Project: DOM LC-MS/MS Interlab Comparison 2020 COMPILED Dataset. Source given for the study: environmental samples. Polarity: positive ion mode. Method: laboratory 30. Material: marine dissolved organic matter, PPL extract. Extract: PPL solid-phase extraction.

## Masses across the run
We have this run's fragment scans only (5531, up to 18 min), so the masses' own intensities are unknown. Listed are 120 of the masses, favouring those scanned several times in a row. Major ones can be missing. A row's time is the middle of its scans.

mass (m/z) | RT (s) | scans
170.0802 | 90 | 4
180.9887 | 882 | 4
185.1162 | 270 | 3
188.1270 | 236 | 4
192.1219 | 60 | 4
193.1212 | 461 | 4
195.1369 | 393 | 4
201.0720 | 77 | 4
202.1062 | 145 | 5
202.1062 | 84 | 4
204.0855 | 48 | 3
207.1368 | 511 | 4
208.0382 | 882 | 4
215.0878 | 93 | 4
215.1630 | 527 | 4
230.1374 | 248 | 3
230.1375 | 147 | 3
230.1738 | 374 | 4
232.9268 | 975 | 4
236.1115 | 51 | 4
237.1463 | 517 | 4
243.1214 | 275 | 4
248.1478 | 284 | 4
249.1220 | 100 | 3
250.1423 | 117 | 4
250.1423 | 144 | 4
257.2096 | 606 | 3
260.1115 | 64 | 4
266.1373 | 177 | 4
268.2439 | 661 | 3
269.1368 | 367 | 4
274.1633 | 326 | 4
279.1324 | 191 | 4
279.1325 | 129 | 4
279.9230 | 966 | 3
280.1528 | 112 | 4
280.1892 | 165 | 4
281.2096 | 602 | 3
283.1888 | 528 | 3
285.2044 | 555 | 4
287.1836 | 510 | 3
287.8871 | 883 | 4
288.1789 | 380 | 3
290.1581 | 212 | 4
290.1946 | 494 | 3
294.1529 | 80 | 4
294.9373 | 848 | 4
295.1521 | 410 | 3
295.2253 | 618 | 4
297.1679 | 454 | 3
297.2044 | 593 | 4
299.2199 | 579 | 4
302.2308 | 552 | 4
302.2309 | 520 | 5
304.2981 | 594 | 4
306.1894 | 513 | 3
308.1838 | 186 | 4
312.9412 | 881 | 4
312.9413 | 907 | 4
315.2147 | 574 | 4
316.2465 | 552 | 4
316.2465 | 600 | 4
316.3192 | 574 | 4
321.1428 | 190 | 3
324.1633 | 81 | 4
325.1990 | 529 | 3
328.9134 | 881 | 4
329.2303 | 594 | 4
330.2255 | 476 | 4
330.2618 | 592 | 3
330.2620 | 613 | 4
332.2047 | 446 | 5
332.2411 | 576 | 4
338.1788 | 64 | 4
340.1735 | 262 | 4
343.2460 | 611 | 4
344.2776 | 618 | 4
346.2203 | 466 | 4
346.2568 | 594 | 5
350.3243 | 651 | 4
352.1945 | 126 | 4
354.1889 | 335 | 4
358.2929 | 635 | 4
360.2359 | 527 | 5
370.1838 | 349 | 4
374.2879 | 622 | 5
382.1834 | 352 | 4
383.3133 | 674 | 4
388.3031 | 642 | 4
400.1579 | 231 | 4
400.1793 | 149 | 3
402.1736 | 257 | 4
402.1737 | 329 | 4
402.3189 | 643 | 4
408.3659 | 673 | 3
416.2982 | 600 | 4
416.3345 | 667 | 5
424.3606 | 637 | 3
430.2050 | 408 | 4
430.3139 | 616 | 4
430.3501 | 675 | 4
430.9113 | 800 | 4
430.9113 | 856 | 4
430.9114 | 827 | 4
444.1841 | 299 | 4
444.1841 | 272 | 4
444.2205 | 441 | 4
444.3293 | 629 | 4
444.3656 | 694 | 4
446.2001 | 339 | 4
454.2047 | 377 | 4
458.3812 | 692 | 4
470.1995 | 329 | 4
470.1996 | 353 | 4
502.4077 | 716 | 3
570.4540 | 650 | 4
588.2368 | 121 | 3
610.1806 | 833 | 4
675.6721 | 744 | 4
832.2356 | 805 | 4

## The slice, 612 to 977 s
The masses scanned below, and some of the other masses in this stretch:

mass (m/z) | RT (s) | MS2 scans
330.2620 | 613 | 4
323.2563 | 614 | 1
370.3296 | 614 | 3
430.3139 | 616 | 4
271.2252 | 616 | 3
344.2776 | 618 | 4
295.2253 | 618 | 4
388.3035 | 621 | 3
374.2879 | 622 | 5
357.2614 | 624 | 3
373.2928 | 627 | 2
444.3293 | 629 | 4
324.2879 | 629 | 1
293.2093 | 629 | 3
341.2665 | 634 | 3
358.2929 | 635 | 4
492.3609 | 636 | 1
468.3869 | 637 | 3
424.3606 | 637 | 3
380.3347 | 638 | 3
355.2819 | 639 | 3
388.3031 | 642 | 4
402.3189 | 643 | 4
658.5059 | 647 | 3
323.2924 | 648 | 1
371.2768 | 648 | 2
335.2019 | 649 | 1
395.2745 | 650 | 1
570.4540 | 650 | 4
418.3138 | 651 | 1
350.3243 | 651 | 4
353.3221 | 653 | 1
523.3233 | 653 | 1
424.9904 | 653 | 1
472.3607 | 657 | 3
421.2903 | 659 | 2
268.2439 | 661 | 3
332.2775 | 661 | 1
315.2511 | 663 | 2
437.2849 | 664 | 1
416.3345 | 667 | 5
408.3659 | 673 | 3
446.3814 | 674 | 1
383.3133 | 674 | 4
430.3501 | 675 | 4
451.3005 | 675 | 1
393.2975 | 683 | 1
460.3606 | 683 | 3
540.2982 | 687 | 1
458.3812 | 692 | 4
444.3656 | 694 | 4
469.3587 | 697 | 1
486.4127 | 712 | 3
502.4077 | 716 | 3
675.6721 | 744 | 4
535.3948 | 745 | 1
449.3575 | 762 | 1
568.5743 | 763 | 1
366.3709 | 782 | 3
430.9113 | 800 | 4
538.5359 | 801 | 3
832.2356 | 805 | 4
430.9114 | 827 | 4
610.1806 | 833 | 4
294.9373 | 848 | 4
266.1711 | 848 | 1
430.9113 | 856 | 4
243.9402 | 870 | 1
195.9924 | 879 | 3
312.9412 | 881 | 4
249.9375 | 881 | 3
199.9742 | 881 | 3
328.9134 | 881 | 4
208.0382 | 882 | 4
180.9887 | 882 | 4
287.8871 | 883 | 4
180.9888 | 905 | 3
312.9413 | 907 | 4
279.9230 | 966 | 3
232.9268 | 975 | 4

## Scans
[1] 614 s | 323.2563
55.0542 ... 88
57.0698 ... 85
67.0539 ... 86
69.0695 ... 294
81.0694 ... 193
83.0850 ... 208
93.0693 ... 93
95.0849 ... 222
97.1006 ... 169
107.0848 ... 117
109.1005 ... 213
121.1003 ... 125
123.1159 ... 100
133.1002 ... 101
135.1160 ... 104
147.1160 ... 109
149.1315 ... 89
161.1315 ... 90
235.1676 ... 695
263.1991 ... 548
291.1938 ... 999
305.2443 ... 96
Ion formula C20H35O3+; adduct and structure open. (p = 1.00).
Annotated peaks: 55.0542 C4H7+; 57.0698 C4H9+; 67.0539 C5H7+; 69.0695 C5H9+; 81.0694 C6H9+; 83.0850 C6H11+; 93.0693 C7H9+; 95.0849 C7H11+; 97.1006 C7H13+; 107.0848 C8H11+; 109.1005 C8H13+; 121.1003 C9H13+; 123.1159 C9H15+; 133.1002 C10H13+; 135.1160 C10H15+; 147.1160 C11H15+; 149.1315 C11H17+; 161.1315 C12H17+; 235.1676 C15H23O2+ (loss of C5H12O); 263.1991 C17H27O2+ (loss of C3H8O)

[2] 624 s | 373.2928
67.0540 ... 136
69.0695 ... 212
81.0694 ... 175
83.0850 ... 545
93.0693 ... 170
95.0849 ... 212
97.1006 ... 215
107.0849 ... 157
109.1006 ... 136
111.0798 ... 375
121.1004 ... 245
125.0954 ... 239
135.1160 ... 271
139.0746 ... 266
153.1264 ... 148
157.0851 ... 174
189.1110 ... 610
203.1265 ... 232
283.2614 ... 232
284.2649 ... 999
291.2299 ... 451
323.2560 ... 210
Likely formula C21H40O5 ([M+H]+, ion C21H41O5+). This scan alone may not settle the call. (p = 0.90).
Annotated peaks: 67.0540 C5H7+; 69.0695 C5H9+; 81.0694 C6H9+; 83.0850 C6H11+; 93.0693 C7H9+; 95.0849 C7H11+; 97.1006 C7H13+; 107.0849 C8H11+; 109.1006 C8H13+; 111.0798 C7H11O+; 121.1004 C9H13+; 125.0954 C8H13O+; 135.1160 C10H15+; 139.0746 C8H11O2+; 153.1264 C10H17O+; 157.0851 C8H13O3+; 189.1110 C9H17O4+; 203.1265 C10H19O4+; 283.2614 C18H35O2+ (loss of C3H6O3); 291.2299 C19H31O2+; 323.2560 C20H35O3+

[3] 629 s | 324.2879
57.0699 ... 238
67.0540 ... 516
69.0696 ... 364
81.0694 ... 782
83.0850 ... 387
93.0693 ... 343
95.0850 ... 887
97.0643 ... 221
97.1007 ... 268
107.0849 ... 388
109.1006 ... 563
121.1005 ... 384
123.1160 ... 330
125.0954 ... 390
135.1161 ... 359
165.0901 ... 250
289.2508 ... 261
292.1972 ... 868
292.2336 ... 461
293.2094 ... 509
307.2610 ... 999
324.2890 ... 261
Likely formula C20H34O2 ([M+NH4]+, ion C20H38NO2+). (p = 0.81).
Annotated peaks: 57.0699 C4H9+; 67.0540 C5H7+; 69.0696 C5H9+; 81.0694 C6H9+; 83.0850 C6H11+; 93.0693 C7H9+; 95.0850 C7H11+; 97.0643 C6H9O+; 97.1007 C7H13+; 107.0849 C8H11+; 109.1006 C8H13+; 121.1005 C9H13+; 123.1160 C9H15+; 125.0954 C8H13O+; 135.1161 C10H15+; 165.0901 C10H13O2+; 289.2508 C20H33O+ (loss of H2O + NH3); 307.2610 C20H35O2+ (loss of NH3); 324.2890 precursor

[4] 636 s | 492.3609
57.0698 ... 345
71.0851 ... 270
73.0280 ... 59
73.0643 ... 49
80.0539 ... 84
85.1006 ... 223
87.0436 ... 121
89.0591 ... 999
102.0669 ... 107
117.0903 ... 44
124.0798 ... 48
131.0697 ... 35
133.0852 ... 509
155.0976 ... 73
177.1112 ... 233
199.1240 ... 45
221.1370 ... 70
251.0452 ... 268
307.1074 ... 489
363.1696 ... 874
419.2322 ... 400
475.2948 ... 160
Low-mass fragments fit 133.0852 C6H13O3+, 89.0591 C4H9O2+, 87.0436 C4H7O2+, 85.1006 C6H13+, 73.0280 C3H5O2+, 71.0851 C5H11+, 57.0698 C4H9+.

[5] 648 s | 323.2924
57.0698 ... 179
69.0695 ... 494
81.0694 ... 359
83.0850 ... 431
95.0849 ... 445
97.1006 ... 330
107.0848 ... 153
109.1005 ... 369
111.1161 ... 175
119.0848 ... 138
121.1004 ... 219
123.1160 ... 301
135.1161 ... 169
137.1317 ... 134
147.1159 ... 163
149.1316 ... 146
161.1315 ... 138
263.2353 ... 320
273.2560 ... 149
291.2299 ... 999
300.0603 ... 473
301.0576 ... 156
Ion formula C21H39O2+; adduct and structure open. (p = 1.00). Class: Fatty Acyls.
Annotated peaks: 57.0698 C4H9+; 69.0695 C5H9+; 81.0694 C6H9+; 83.0850 C6H11+; 95.0849 C7H11+; 97.1006 C7H13+; 107.0848 C8H11+; 109.1005 C8H13+; 111.1161 C8H15+; 119.0848 C9H11+; 121.1004 C9H13+; 123.1160 C9H15+; 135.1161 C10H15+; 137.1317 C10H17+; 147.1159 C11H15+; 149.1316 C11H17+; 161.1315 C12H17+; 263.2353 C18H31O+ (loss of C3H8O); 273.2560 C20H33+

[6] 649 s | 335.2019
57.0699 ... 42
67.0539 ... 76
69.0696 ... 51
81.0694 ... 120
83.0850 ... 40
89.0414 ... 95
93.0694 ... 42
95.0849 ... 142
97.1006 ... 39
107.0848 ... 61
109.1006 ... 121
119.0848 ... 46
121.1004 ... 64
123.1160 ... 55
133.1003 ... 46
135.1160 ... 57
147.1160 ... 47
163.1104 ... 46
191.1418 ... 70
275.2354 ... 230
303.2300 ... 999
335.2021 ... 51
Candidate ion formulas, none certain: C20H31O2S+, score 0.49. Low-mass fragments fit 135.1160 C10H15+, 123.1160 C9H15+, 121.1004 C9H13+, 109.1006 C8H13+, 107.0848 C8H11+, 95.0849 C7H11+, 81.0694 C6H9+, 69.0696 C5H9+, 67.0539 C5H7+.

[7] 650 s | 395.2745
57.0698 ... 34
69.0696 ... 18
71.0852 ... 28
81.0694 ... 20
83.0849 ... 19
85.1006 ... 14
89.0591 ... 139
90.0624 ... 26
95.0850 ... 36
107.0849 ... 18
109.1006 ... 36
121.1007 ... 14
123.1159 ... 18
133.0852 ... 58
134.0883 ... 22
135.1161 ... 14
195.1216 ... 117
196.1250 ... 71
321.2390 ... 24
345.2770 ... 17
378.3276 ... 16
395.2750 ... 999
Tentatively the lipid MG 18:1;O (C21H40O5, [M+Na]+). (p = 0.54).
Annotated peaks: 57.0698 C4H9+; 69.0696 C5H9+; 71.0852 C5H11+; 81.0694 C6H9+; 83.0849 C6H11+; 85.1006 C6H13+; 95.0850 C7H11+; 107.0849 C8H11+; 109.1006 C8H13+; 121.1007 C9H13+; 123.1159 C9H15+; 135.1161 C10H15+; 195.1216 C8H19O5+; 321.2390 C18H34NaO3+ (loss of C3H6O2); 395.2750 precursor

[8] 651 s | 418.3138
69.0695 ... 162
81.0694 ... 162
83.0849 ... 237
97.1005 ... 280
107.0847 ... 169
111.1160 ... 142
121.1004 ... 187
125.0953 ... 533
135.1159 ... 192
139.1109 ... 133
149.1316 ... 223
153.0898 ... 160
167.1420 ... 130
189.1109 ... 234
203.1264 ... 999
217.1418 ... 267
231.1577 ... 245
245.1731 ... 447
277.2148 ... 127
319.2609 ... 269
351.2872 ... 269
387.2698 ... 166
Likely formula C22H40O6 ([M+NH4]+, ion C22H44NO6+). (p = 0.87). Class: Fatty Acyls.
Annotated peaks: 69.0695 C5H9+; 81.0694 C6H9+; 83.0849 C6H11+; 97.1005 C7H13+; 107.0847 C8H11+; 111.1160 C8H15+; 121.1004 C9H13+; 125.0953 C8H13O+; 135.1159 C10H15+; 139.1109 C9H15O+; 149.1316 C11H17+; 153.0898 C9H13O2+; 167.1420 C11H19O+; 189.1109 C9H17O4+; 203.1264 C10H19O4+; 217.1418 C11H21O4+; 231.1577 C12H23O4+; 245.1731 C13H25O4+; 319.2609 C21H35O2+

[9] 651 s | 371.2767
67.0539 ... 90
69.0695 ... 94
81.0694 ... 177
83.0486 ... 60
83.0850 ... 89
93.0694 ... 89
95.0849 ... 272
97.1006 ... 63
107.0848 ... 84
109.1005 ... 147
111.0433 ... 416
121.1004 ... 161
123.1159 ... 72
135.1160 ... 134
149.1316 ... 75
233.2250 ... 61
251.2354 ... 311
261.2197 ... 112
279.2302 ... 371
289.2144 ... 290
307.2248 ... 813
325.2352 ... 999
Likely formula C21H38O5 ([M+H]+, ion C21H39O5+). (p = 0.80).
Annotated peaks: 67.0539 C5H7+; 69.0695 C5H9+; 81.0694 C6H9+; 83.0486 C5H7O+; 83.0850 C6H11+; 93.0694 C7H9+; 95.0849 C7H11+; 97.1006 C7H13+; 107.0848 C8H11+; 109.1005 C8H13+; 111.0433 C6H7O2+; 121.1004 C9H13+; 123.1159 C9H15+; 135.1160 C10H15+; 149.1316 C11H17+; 233.2250 C17H29+; 251.2354 C17H31O+; 261.2197 C18H29O+; 279.2302 C18H31O2+ (loss of C3H8O3); 289.2144 C19H29O2+; 307.2248 C19H31O3+; 325.2352 C19H33O4+ (loss of C2H6O)

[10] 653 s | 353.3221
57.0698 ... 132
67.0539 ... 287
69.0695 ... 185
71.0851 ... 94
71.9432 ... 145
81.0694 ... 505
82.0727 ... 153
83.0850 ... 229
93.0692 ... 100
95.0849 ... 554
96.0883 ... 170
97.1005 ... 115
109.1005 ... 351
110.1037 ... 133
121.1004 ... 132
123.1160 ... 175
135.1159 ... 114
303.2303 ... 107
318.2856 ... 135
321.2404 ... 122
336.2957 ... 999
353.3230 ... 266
Best ion formula, uncertain: C22H42NO2+. What was isolated is the M+1 isotope of that ion. (p = 0.62)

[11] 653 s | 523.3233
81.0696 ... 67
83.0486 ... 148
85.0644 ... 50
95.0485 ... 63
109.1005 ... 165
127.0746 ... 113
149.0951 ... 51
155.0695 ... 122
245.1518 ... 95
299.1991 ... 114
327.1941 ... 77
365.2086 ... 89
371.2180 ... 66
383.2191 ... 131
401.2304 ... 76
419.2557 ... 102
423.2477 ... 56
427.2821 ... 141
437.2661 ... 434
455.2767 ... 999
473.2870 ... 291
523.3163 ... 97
Likely formula C29H46O8 ([M+H]+, ion C29H47O8+). (p = 0.89).
Annotated peaks: 81.0696 C6H9+; 83.0486 C5H7O+; 85.0644 C5H9O+; 95.0485 C6H7O+; 109.1005 C8H13+; 127.0746 C7H11O2+; 149.0951 C10H13O+; 155.0695 C8H11O3+; 245.1518 C16H21O2+; 299.1991 C20H27O2+; 419.2557 C28H35O3+; 427.2821 C27H39O4+; 437.2661 C28H37O4+; 455.2767 C28H39O5+; 473.2870 C28H41O6+

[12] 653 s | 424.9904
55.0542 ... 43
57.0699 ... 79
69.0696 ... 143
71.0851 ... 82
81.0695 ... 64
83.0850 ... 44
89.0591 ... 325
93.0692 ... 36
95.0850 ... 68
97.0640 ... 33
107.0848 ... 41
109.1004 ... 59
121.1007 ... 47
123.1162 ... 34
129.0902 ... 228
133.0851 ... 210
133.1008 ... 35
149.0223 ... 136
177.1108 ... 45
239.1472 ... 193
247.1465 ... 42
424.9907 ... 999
Low-mass fragments fit 133.1008 C10H13+, 133.0851 C6H13O3+, 129.0902 C7H13O2+, 123.1162 C9H15+, 121.1007 C9H13+, 109.1004 C8H13+, 107.0848 C8H11+, 97.0640 C6H9O+, 95.0850 C7H11+, 93.0692 C7H9+, 89.0591 C4H9O2+, 83.0850 C6H11+, 81.0695 C6H9+, 71.0851 C5H11+, 69.0696 C5H9+, 57.0699 C4H9+, 55.0542 C4H7+.

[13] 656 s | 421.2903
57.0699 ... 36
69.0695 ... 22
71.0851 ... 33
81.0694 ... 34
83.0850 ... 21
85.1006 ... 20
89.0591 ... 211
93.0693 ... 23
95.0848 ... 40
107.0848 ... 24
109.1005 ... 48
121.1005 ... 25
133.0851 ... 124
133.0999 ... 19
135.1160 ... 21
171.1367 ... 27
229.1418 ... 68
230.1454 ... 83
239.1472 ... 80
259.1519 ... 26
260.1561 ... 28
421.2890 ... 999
Likely formula C23H42O5 ([M+Na]+, ion C23H42NaO5+). Another ion of the same compound would help confirm this. (p = 0.89).
Annotated peaks: 57.0699 C4H9+; 69.0695 C5H9+; 71.0851 C5H11+; 81.0694 C6H9+; 83.0850 C6H11+; 85.1006 C6H13+; 93.0693 C7H9+; 95.0848 C7H11+; 107.0848 C8H11+; 109.1005 C8H13+; 121.1005 C9H13+; 133.0999 C10H13+; 135.1160 C10H15+; 171.1367 C10H19O2+; 229.1418 C12H21O4+; 259.1519 C13H23O5+; 421.2890 precursor

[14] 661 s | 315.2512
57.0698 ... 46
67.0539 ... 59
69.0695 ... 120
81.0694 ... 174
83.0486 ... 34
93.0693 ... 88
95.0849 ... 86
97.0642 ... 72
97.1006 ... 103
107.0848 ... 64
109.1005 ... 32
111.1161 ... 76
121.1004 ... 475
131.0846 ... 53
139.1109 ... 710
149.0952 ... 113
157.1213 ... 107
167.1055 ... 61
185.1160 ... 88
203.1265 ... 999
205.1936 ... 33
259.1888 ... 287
[M+H]+, C18H34O4, CCCCOC(=O)CCCCCCCCC(=O)OCCCC, Dibutyl sebacate [level 2].
Annotated peaks: 57.0698 C4H9+ from *CCCC; 67.0539 C5H7+; 69.0695 C5H9+; 81.0694 C6H9+; 83.0486 C5H7O+; 93.0693 C7H9+; 95.0849 C7H11+; 97.0642 C6H9O+; 97.1006 C7H13+; 107.0848 C8H11+; 111.1161 C8H15+; 121.1004 C9H13+; 131.0846 C10H11+; 139.1109 C9H15O+; 149.0952 C10H13O+; 157.1213 C9H17O2+ from *CCCCC(=O)OCCCC; 167.1055 C10H15O2+; 185.1160 C10H17O3+; 203.1265 C10H19O4+; 259.1888 C14H27O4+ from *OC(=O)CCCCCCCCC(=O)OCCCC

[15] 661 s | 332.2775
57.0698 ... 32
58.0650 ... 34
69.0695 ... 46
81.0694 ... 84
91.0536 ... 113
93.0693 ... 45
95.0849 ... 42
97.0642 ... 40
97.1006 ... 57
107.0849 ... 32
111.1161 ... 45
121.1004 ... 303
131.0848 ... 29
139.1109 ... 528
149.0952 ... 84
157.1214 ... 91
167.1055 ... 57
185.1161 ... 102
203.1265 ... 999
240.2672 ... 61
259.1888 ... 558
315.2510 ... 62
Comes out with scan 14, and the two masses fit one molecule, C18H34O4, as [M+H]+ there and [M+NH4]+ here. Likely Dibutyl sebacate, CCCCOC(=O)CCCCCCCCC(=O)OCCCC (C18H34O4, [M+NH4]+). (p = 0.76). Class: Fatty Acyls.
Annotated peaks: 69.0695 C5H9+; 81.0694 C6H9+; 91.0536 C7H7+; 93.0693 C7H9+; 95.0849 C7H11+; 97.1006 C7H13+; 111.1161 C8H15+; 121.1004 C9H13+; 139.1109 C9H15O+; 149.0952 C10H13O+; 157.1214 C9H17O2+ from *CCCCC(=O)OCCCC; 167.1055 C10H15O2+; 203.1265 C10H19O4+; 240.2672 C16H34N+ (loss of C2H4O4); 259.1888 C14H27O4+ from *OC(=O)CCCCCCCCC(=O)OCCCC; 315.2510 C18H35O4+ (loss of NH3)
Chance of each structure for C18H34O4 [M+NH4]+: Dibutyl sebacate, CCCCOC(=O)CCCCCCCCC(=O)OCCCC: 0.76; 1-O-butyl 10-O-(2-methylpropyl) decanedioate, CCCCOC(=O)CCCCCCCCC(=O)OCC(C)C: 0.03; something else: 0.21

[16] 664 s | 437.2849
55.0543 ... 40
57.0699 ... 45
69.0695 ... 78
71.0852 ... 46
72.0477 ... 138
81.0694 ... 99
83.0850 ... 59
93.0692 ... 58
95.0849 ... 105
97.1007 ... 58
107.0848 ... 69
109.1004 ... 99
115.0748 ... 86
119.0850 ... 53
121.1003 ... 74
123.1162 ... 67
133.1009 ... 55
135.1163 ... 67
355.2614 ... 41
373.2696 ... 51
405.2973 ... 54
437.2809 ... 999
Mass differences fit CH2O2 + H2O to 373.2696. Low-mass fragments fit 135.1163 C10H15+, 123.1162 C9H15+, 121.1003 C9H13+, 119.0850 C9H11+, 115.0748 C6H11O2+, 109.1004 C8H13+, 107.0848 C8H11+, 97.1007 C7H13+, 95.0849 C7H11+, 93.0692 C7H9+, 83.0850 C6H11+, 81.0694 C6H9+, 71.0852 C5H11+, 69.0695 C5H9+, 57.0699 C4H9+, 55.0543 C4H7+.

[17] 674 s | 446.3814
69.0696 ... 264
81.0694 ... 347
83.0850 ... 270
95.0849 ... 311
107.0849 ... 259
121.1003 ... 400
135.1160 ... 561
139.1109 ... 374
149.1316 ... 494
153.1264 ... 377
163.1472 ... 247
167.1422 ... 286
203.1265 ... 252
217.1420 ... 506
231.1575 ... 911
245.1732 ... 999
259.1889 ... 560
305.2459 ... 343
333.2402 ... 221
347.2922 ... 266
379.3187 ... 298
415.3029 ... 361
Likely formula C25H48O5 ([M+NH4]+, ion C25H52NO5+). (p = 0.89).
Annotated peaks: 69.0696 C5H9+; 81.0694 C6H9+; 83.0850 C6H11+; 95.0849 C7H11+; 107.0849 C8H11+; 121.1003 C9H13+; 135.1160 C10H15+; 139.1109 C9H15O+; 149.1316 C11H17+; 153.1264 C10H17O+; 163.1472 C12H19+; 167.1422 C11H19O+; 203.1265 C10H19O4+; 217.1420 C11H21O4+; 231.1575 C12H23O4+; 245.1732 C13H25O4+; 259.1889 C14H27O4+; 347.2922 C23H39O2+; 379.3187 C24H43O3+

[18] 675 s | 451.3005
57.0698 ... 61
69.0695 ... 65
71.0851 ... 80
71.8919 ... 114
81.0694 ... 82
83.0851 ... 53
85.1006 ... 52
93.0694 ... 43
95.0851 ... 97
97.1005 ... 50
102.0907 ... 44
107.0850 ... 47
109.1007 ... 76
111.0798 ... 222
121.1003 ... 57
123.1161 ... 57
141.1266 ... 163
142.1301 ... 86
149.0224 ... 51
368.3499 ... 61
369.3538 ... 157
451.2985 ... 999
Likely formula C24H44O6 ([M+Na]+, ion C24H44NaO6+). (p = 0.81). Class: Fatty Acyls. Another ion of the same compound would help confirm this.
Annotated peaks: 57.0698 C4H9+; 69.0695 C5H9+; 71.0851 C5H11+; 81.0694 C6H9+; 83.0851 C6H11+; 85.1006 C6H13+; 93.0694 C7H9+; 95.0851 C7H11+; 97.1005 C7H13+; 107.0850 C8H11+; 109.1007 C8H13+; 111.0798 C7H11O+; 121.1003 C9H13+; 123.1161 C9H15+; 141.1266 C9H17O+; 149.0224 C8H5O3+; 451.2985 precursor

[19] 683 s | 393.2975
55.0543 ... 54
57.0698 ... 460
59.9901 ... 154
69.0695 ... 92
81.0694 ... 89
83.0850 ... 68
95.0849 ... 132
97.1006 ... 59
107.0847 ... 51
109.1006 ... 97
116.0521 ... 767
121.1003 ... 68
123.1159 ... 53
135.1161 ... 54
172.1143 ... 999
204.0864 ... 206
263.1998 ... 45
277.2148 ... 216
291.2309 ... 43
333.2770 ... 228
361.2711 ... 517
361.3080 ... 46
Mass differences fit CH4O to 361.2711, C2H4O2 to 333.2770. Low-mass fragments fit 135.1161 C10H15+, 123.1159 C9H15+, 121.1003 C9H13+, 109.1006 C8H13+, 107.0847 C8H11+, 97.1006 C7H13+, 95.0849 C7H11+, 83.0850 C6H11+, 81.0694 C6H9+, 69.0695 C5H9+, 57.0698 C4H9+, 55.0543 C4H7+.

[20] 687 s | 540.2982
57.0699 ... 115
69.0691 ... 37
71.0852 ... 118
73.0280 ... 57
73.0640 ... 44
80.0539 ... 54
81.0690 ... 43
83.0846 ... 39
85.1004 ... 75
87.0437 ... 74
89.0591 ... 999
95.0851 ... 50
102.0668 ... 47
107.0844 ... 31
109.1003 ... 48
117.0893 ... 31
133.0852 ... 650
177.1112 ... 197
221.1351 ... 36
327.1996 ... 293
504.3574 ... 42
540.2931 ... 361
Best ion formula, uncertain: C24H46NO12+. (p = 0.75).
Annotated peaks: 57.0699 C4H9+; 71.0852 C5H11+; 73.0280 C3H5O2+; 73.0640 C4H9O+; 81.0690 C6H9+; 85.1004 C6H13+; 87.0437 C4H7O2+; 89.0591 C4H9O2+; 95.0851 C7H11+; 109.1003 C8H13+; 133.0852 C6H13O3+; 177.1112 C8H17O4+; 327.1996 C14H31O8+; 540.2931 precursor

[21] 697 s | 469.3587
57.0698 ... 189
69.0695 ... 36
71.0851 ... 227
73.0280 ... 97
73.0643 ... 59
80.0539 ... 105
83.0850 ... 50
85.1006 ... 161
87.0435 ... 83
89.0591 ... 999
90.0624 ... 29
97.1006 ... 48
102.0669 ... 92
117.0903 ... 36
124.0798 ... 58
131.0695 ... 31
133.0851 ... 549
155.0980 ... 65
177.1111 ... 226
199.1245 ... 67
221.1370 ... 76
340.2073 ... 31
Low-mass fragments fit 133.0851 C6H13O3+, 89.0591 C4H9O2+, 87.0435 C4H7O2+, 85.1006 C6H13+, 83.0850 C6H11+, 73.0643 C4H9O+, 73.0280 C3H5O2+, 71.0851 C5H11+, 57.0698 C4H9+.

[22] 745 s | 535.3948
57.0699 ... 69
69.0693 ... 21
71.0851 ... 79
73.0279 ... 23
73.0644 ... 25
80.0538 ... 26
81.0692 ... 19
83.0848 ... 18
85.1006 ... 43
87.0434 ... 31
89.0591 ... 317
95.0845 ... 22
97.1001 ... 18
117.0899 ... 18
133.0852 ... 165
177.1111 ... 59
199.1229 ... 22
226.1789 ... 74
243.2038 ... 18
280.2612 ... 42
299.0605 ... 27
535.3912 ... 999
Likely formula C30H56O6 ([M+Na]+, ion C30H56NaO6+). Another ion of the same compound would help confirm this. (p = 0.87).
Annotated peaks: 57.0699 C4H9+; 69.0693 C5H9+; 71.0851 C5H11+; 73.0279 C3H5O2+; 73.0644 C4H9O+; 81.0692 C6H9+; 83.0848 C6H11+; 85.1006 C6H13+; 87.0434 C4H7O2+; 95.0845 C7H11+; 97.1001 C7H13+; 117.0899 C6H13O2+; 535.3912 precursor

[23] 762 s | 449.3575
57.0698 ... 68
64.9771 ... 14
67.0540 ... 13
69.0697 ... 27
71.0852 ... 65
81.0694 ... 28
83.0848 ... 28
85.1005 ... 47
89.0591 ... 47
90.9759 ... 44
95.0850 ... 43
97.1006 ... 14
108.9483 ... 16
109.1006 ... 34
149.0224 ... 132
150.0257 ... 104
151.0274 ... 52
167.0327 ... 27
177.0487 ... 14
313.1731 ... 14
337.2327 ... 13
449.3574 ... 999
Best ion formula, uncertain: C26H50NaO4+. Another ion of the same compound would help confirm this.

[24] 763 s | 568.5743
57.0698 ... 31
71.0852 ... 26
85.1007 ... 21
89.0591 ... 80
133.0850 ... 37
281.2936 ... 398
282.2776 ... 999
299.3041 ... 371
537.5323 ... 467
[M+NH4]+ of C35H70N2O2; a weak lead is N-[2-(hexadecanoylamino)ethyl]heptadecanamide, CCCCCCCCCCCCCCCCC(=O)NCCNC(=O)CCCCCCCCCCCCCCC or something close to it. (p = 0.59).
Annotated peaks: 281.2936 C18H37N2+; 282.2776 C18H36NO+; 299.3041 C18H39N2O+; 537.5323 C34H69N2O2+ (loss of CH5N)

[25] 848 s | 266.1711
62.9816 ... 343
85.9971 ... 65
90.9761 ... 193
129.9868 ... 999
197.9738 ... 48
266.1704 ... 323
Ion formula C13H25NNaO3+; adduct and structure open. Another ion of the same compound would help confirm this. Much of the strong signal is not assigned to this ion.

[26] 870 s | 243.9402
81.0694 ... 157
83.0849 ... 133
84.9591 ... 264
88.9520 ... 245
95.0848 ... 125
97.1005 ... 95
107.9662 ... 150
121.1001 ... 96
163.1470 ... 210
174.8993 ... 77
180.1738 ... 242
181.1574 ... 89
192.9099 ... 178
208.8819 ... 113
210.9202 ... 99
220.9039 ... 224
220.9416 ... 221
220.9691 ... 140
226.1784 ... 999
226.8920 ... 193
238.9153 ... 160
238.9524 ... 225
Not annotated.

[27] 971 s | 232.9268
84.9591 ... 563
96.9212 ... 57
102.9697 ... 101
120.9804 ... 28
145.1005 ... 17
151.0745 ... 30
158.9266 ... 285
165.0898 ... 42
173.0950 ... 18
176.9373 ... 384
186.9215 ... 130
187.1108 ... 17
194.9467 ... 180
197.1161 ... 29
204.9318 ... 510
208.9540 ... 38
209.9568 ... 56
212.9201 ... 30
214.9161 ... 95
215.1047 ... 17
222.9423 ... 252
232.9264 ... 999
Likely inorganic or metal-containing ion. (p = 0.80)

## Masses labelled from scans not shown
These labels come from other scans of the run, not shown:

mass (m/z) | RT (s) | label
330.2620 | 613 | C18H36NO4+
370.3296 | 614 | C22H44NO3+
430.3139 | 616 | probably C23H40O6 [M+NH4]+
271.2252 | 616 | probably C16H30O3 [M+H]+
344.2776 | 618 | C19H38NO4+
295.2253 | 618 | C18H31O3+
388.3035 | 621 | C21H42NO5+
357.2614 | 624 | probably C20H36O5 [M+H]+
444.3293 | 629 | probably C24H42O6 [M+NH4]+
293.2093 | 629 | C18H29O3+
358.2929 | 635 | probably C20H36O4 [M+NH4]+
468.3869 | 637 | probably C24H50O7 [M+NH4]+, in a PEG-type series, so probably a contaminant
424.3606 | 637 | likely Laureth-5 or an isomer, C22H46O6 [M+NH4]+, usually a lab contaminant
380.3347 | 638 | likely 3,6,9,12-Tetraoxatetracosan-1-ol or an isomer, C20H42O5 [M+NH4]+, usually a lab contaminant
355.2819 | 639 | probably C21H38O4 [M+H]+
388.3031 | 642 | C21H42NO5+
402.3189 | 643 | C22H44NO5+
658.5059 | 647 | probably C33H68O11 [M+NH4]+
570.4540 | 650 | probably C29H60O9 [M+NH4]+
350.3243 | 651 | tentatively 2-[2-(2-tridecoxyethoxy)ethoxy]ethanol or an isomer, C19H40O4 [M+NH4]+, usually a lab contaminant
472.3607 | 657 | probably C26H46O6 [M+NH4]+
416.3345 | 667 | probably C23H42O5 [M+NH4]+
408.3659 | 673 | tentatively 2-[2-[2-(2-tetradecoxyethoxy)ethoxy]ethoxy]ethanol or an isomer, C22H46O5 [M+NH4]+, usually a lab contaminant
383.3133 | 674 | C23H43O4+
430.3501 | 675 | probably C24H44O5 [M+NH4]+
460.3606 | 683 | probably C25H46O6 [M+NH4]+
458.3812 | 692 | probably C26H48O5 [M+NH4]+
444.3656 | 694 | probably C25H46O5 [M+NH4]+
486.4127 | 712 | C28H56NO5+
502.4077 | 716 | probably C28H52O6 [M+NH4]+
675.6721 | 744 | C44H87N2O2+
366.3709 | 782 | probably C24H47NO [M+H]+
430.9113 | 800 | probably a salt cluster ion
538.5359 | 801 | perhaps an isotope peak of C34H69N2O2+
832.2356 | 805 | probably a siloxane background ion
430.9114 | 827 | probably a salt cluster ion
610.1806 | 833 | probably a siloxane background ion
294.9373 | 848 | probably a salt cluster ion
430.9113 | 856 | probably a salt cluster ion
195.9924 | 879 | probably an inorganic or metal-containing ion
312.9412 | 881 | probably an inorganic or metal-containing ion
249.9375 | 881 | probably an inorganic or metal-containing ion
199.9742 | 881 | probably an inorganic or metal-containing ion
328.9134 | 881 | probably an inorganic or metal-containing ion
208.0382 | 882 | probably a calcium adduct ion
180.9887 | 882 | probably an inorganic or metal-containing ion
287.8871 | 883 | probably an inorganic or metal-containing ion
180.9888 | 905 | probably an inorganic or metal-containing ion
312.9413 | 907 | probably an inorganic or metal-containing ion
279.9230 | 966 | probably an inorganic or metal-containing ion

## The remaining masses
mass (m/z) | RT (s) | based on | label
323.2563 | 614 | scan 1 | C20H35O3+
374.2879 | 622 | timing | probably [M+NH4]+ of the molecule that gives 357.2614 (C20H36O5)
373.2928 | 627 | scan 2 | probably C21H40O5 [M+H]+
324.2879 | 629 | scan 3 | probably C20H34O2 [M+NH4]+
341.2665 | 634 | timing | probably [M+H]+ of the molecule that gives 358.2929 (C20H36O4)
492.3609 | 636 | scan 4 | unlabelled
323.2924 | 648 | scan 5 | C21H39O2+
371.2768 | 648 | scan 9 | probably C21H38O5 [M+H]+
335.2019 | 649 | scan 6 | unlabelled
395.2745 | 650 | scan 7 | tentatively MG 18:1;O, C21H40O5 [M+Na]+
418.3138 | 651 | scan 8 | probably C22H40O6 [M+NH4]+
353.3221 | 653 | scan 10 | perhaps an isotope peak of C22H42NO2+
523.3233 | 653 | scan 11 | probably C29H46O8 [M+H]+
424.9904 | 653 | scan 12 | unlabelled
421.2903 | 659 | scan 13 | probably C23H42O5 [M+Na]+
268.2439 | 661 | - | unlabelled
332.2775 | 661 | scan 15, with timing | probably [M+NH4]+ of the molecule that gives 315.2511 (putatively Dibutyl sebacate), usually a lab contaminant
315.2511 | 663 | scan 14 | putatively Dibutyl sebacate, C18H34O4 [M+H]+, usually a lab contaminant
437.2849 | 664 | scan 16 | unlabelled
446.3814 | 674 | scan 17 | probably C25H48O5 [M+NH4]+
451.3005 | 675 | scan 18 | probably C24H44O6 [M+Na]+
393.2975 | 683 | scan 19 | unlabelled
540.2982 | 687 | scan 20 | tentatively C24H46NO12+
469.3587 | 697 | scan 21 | unlabelled
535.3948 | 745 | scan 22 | probably C30H56O6 [M+Na]+
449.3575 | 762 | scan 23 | tentatively C26H50NaO4+
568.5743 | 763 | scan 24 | tentatively N-[2-(hexadecanoylamino)ethyl]heptadecanamide or an isomer, C35H70N2O2 [M+NH4]+, usually a lab contaminant
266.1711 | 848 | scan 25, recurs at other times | probably C13H25NNaO3+ (the spectrum may be mixed) (perhaps background, or a peak's tail)
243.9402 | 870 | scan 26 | unlabelled
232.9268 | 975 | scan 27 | probably an inorganic or metal-containing ion

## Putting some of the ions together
- At 624 s, 2 masses probably come from one molecule, C20H36O5: 357.2614 [M+H]+ and 374.2879 [M+NH4]+.
- At 635 s, 2 masses probably come from one molecule, C20H36O4: 358.2929 [M+NH4]+ and 341.2665 [M+H]+.
- At 663 s, 2 masses probably come from one molecule, putatively Dibutyl sebacate (C18H34O4), usually a lab contaminant: 315.2511 [M+H]+ and 332.2775 [M+NH4]+.